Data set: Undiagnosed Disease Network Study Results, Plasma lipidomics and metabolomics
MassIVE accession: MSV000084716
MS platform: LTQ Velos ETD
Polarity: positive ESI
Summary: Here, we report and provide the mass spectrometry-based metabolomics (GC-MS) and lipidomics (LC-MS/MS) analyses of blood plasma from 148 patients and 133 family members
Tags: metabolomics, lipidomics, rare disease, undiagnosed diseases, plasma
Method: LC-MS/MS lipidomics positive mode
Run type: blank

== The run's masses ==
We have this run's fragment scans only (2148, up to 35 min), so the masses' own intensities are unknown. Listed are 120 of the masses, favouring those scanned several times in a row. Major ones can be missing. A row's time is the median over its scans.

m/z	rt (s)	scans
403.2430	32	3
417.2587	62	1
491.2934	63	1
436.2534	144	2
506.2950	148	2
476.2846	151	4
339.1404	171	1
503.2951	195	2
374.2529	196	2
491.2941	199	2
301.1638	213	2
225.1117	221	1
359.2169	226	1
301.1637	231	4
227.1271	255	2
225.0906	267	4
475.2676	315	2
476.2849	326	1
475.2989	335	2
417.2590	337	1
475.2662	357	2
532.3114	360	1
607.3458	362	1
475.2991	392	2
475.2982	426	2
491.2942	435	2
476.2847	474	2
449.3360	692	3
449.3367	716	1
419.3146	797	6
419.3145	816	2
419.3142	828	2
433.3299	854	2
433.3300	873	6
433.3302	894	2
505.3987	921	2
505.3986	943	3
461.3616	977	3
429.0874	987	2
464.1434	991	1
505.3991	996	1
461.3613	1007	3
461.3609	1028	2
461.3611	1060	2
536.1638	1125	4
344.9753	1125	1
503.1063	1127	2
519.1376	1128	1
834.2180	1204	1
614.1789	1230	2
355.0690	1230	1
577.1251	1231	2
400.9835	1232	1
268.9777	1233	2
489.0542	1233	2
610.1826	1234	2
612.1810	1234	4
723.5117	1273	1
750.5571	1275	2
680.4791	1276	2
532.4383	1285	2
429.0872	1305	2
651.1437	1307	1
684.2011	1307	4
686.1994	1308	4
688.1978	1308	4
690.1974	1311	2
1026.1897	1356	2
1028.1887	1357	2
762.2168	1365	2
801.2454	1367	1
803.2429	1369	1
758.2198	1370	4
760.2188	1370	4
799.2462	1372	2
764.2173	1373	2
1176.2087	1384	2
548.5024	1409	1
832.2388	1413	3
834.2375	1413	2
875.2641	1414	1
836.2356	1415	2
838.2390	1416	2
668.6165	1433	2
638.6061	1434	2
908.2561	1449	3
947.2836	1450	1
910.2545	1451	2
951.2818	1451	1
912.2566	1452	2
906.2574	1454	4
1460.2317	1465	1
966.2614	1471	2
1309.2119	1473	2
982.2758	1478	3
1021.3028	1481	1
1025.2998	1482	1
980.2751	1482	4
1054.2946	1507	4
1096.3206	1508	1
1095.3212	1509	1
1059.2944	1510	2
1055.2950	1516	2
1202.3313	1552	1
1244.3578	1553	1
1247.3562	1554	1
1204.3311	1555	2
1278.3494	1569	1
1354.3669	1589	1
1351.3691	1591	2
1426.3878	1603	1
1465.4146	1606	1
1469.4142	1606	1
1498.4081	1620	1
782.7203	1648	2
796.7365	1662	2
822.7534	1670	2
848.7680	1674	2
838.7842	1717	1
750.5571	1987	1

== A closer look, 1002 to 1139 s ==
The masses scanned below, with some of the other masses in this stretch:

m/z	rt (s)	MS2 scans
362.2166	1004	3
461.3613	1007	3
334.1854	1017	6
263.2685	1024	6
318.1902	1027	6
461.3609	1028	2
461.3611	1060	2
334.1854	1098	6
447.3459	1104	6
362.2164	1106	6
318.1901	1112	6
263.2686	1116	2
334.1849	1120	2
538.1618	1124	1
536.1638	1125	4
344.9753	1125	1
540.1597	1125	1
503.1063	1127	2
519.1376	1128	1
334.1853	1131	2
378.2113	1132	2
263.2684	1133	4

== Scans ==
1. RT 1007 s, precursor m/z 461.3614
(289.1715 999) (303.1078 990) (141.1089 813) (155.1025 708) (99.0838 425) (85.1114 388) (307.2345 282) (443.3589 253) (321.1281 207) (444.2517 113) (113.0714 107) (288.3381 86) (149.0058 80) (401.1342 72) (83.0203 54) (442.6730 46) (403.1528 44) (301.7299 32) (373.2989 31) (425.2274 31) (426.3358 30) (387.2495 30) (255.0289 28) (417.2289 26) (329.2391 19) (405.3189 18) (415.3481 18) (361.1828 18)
Ion formula probably C29H49O4+. This scan alone may not settle the call. Some main peaks are unassigned, so the spectrum may be mixed.

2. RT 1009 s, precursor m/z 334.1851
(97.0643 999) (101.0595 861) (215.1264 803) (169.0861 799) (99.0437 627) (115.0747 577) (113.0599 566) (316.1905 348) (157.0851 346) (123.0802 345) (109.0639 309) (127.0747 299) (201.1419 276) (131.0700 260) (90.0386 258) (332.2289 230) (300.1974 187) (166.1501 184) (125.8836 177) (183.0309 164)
Ion formula probably C15H28NO7+. The call may need more than this one scan. Estimated probability 0.82.
Annotated peaks:
  97.0643 C6H9O+
  99.0437 C5H7O2+
  101.0595 C5H9O2+
  109.0639 C7H9O+
  113.0599 C6H9O2+
  115.0747 C6H11O2+
  123.0802 C8H11O+
  127.0747 C7H11O2+
  131.0700 C6H11O3+
  157.0851 C8H13O3+
  169.0861 C9H13O3+
  215.1264 C11H19O4+

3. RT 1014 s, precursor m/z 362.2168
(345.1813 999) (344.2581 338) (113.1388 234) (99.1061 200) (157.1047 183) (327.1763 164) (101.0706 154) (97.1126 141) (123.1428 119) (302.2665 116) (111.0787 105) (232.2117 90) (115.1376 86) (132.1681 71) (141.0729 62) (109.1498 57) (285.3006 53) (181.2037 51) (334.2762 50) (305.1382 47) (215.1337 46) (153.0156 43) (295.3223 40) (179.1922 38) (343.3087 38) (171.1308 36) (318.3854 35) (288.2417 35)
The ion is C17H32NO7+. This scan alone may not settle the call.

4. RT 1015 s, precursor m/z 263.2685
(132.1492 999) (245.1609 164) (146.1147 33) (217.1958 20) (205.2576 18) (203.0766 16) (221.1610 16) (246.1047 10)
Ion formula probably C14H35N2O2+. This scan alone may not settle the call. Some main peaks are unassigned, so the spectrum may be mixed.

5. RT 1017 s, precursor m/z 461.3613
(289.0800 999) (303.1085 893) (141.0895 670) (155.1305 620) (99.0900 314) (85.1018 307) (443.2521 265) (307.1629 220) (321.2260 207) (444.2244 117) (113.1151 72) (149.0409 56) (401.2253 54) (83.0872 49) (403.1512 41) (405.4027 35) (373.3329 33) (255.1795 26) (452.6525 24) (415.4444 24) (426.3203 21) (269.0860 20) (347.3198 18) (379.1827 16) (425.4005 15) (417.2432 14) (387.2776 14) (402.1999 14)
Ion formula probably C29H49O4+. This scan alone may not settle the call. Some main peaks are unassigned, so the spectrum may be mixed.

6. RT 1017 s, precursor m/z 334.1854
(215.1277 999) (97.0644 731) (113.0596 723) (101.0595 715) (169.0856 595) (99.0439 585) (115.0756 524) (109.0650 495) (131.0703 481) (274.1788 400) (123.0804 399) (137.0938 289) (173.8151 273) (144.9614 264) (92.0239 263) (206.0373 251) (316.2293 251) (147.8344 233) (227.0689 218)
Ion formula probably C15H28NO7+. The call may need more than this one scan. Estimated probability 0.82.
Annotated peaks:
  97.0644 C6H9O+
  99.0439 C5H7O2+
  101.0595 C5H9O2+
  109.0650 C7H9O+
  113.0596 C6H9O2+
  115.0756 C6H11O2+
  123.0804 C8H11O+
  131.0703 C6H11O3+
  169.0856 C9H13O3+
  215.1277 C11H19O4+

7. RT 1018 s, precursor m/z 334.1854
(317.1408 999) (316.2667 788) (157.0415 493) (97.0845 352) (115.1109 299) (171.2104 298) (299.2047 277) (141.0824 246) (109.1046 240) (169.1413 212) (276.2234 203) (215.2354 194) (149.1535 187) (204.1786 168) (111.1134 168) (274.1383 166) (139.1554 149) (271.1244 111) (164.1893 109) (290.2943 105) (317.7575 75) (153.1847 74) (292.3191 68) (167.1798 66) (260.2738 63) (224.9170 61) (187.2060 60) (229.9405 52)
Low-mass fragments fit 167.1798 C12H23+. No confident formula. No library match.

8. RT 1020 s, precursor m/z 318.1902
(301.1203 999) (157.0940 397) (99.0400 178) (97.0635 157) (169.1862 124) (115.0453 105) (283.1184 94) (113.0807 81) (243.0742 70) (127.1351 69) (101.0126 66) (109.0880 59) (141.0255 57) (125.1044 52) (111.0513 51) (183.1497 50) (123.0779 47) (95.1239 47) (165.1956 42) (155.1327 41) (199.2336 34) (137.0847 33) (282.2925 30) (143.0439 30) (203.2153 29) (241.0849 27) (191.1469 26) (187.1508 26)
The ion is C15H28NO6+. This scan alone may not settle the call. Some main peaks are unassigned, so the spectrum may be mixed.

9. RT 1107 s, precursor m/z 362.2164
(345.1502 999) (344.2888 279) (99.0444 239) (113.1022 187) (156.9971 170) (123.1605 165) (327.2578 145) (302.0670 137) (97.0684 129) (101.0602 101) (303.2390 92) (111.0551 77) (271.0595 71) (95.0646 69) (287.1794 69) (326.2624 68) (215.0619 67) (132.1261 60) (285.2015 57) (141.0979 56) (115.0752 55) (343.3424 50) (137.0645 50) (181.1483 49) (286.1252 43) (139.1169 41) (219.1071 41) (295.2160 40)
The ion is C17H32NO7+. This scan alone may not settle the call.

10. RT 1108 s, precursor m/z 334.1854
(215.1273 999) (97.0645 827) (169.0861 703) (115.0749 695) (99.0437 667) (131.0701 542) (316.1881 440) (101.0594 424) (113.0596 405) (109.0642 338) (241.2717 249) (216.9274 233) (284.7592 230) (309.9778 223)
Ion formula probably C15H28NO7+. The call may need more than this one scan. Estimated probability 0.82.
Annotated peaks:
  97.0645 C6H9O+
  99.0437 C5H7O2+
  101.0594 C5H9O2+
  109.0642 C7H9O+
  113.0596 C6H9O2+
  115.0749 C6H11O2+
  131.0701 C6H11O3+
  169.0861 C9H13O3+
  215.1273 C11H19O4+

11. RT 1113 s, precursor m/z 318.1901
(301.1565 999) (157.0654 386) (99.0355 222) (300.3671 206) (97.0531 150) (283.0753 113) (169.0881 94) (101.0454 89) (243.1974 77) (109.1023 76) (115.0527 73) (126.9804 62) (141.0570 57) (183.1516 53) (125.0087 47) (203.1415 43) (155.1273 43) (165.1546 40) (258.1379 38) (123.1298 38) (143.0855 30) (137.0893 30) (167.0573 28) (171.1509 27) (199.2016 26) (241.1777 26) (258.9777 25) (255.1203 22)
The ion is C15H28NO6+. This scan alone may not settle the call. Some main peaks are unassigned, so the spectrum may be mixed.

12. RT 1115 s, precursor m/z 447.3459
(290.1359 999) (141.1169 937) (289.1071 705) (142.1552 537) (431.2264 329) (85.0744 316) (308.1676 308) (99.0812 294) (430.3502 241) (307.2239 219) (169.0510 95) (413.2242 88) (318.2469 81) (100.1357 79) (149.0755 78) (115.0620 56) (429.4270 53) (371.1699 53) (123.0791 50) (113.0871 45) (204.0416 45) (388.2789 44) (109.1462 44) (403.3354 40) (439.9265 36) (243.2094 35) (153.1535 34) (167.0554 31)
Ion formula probably C28H47O4+. This scan alone may not settle the call. Some main peaks are unassigned, so the spectrum may be mixed.

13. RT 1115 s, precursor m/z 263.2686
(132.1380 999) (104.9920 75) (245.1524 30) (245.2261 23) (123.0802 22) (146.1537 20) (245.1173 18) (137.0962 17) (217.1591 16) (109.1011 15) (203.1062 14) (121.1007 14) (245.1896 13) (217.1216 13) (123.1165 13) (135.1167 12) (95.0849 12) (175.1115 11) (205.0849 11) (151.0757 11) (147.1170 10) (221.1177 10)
Ion formula probably C14H35N2O2+. Estimated probability 0.74.
Annotated peaks:
  132.1380 C7H18NO+

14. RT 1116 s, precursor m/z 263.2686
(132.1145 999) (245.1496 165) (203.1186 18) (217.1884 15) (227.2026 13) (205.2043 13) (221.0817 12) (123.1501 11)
Ion formula probably C14H35N2O2+. This scan alone may not settle the call. Estimated probability 0.73.

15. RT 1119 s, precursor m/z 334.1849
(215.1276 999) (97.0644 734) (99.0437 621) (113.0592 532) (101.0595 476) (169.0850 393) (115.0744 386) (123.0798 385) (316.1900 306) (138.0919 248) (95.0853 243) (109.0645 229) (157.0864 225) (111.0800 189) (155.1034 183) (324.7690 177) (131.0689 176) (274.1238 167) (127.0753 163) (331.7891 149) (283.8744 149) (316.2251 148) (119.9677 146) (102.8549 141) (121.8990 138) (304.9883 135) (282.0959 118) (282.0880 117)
Ion formula probably C15H28NO7+. The call may need more than this one scan. Estimated probability 0.82.
Annotated peaks:
  95.0853 C7H11+
  97.0644 C6H9O+
  99.0437 C5H7O2+
  101.0595 C5H9O2+
  109.0645 C7H9O+
  111.0800 C7H11O+
  113.0592 C6H9O2+
  115.0744 C6H11O2+
  123.0798 C8H11O+
  127.0753 C7H11O2+
  157.0864 C8H13O3+
  169.0850 C9H13O3+
  215.1276 C11H19O4+

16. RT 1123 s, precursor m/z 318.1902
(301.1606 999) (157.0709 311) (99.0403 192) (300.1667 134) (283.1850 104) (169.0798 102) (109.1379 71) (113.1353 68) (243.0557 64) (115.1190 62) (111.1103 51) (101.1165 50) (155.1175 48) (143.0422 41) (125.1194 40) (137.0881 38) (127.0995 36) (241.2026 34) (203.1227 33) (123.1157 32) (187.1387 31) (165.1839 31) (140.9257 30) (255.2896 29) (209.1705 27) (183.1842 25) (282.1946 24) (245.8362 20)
The ion is C15H28NO6+. This scan alone may not settle the call.

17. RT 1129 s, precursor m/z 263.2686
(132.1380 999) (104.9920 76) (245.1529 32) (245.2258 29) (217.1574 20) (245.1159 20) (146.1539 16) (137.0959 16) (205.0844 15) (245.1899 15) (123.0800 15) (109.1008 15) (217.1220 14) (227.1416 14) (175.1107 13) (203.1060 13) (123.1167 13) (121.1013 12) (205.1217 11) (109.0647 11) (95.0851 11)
Ion formula probably C14H35N2O2+. Estimated probability 0.74.
Annotated peaks:
  132.1380 C7H18NO+

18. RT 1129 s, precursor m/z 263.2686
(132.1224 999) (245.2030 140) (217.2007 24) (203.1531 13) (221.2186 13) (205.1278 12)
Ion formula probably C14H35N2O2+. This scan alone may not settle the call. Some main peaks are unassigned, so the spectrum may be mixed.

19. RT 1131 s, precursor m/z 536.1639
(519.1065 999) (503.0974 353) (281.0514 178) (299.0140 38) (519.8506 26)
Likely siloxane background ion. This scan alone may not settle the call. Estimated probability 0.93.

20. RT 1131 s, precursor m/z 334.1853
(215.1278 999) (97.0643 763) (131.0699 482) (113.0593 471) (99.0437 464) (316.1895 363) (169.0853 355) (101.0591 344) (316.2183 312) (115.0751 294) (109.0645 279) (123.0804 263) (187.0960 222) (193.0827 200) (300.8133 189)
Ion formula probably C15H28NO7+. This scan alone may not settle the call. Estimated probability 0.71.
Annotated peaks:
  97.0643 C6H9O+
  99.0437 C5H7O2+
  101.0591 C5H9O2+
  109.0645 C7H9O+
  113.0593 C6H9O2+
  115.0751 C6H11O2+
  123.0804 C8H11O+
  131.0699 C6H11O3+
  169.0853 C9H13O3+
  187.0960 C9H15O4+
  215.1278 C11H19O4+

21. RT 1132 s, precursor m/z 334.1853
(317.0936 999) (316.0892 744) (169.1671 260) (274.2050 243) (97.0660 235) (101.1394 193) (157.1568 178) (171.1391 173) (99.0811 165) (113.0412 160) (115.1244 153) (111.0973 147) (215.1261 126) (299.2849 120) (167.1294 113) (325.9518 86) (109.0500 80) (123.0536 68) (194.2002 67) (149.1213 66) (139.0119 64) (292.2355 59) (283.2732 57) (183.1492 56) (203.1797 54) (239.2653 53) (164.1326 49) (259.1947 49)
Ion formula probably C15H28NO7+. This scan alone may not settle the call.

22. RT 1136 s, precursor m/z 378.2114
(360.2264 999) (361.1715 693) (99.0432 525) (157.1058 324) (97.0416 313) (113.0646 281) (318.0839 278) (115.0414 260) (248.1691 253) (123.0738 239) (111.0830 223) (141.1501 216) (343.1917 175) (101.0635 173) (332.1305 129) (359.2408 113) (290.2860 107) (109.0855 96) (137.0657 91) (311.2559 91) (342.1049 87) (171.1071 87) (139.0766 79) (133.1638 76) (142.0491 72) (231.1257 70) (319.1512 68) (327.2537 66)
Ion formula probably C17H32NO8+.

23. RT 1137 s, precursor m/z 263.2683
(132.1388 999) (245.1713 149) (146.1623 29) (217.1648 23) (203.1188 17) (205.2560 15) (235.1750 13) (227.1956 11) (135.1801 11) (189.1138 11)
Ion formula probably C14H35N2O2+. This scan alone may not settle the call. Estimated probability 0.73.
Annotated peaks:
  132.1388 C7H18NO+

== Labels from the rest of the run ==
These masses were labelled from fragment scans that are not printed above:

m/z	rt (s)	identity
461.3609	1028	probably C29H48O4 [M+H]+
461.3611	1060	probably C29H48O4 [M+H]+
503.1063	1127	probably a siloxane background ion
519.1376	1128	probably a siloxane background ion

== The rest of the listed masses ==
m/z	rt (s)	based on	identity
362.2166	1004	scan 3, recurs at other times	probably C17H32NO7+ (perhaps background, or a peak's tail)
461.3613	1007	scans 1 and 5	tentatively C29H49O4+ (the spectrum may be mixed)
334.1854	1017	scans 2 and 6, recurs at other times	tentatively C15H28NO7+ (perhaps background, or a peak's tail)
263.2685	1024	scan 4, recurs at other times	tentatively C14H35N2O2+ (the spectrum may be mixed) (perhaps background, or a peak's tail)
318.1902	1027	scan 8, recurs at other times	probably C15H28NO6+ (the spectrum may be mixed) (perhaps background, or a peak's tail)
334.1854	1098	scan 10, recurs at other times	tentatively C15H28NO7+ (perhaps background, or a peak's tail)
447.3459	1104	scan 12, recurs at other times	tentatively C28H47O4+ (the spectrum may be mixed) (perhaps background, or a peak's tail)
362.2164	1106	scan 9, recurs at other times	probably C17H32NO7+ (perhaps background, or a peak's tail)
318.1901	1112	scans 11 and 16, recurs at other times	probably C15H28NO6+ (the spectrum may be mixed) (perhaps background, or a peak's tail)
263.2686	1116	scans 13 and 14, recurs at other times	tentatively C14H35N2O2+ (perhaps background, or a peak's tail)
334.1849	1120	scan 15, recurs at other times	tentatively C15H28NO7+ (perhaps background, or a peak's tail)
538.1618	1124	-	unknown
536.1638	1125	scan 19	probably a siloxane background ion
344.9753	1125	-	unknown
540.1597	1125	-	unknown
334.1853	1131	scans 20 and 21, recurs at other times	tentatively C15H28NO7+ (perhaps background, or a peak's tail)
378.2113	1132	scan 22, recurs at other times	tentatively C17H32NO8+ (perhaps background, or a peak's tail)
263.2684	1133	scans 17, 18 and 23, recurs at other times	tentatively C14H35N2O2+ (perhaps background, or a peak's tail)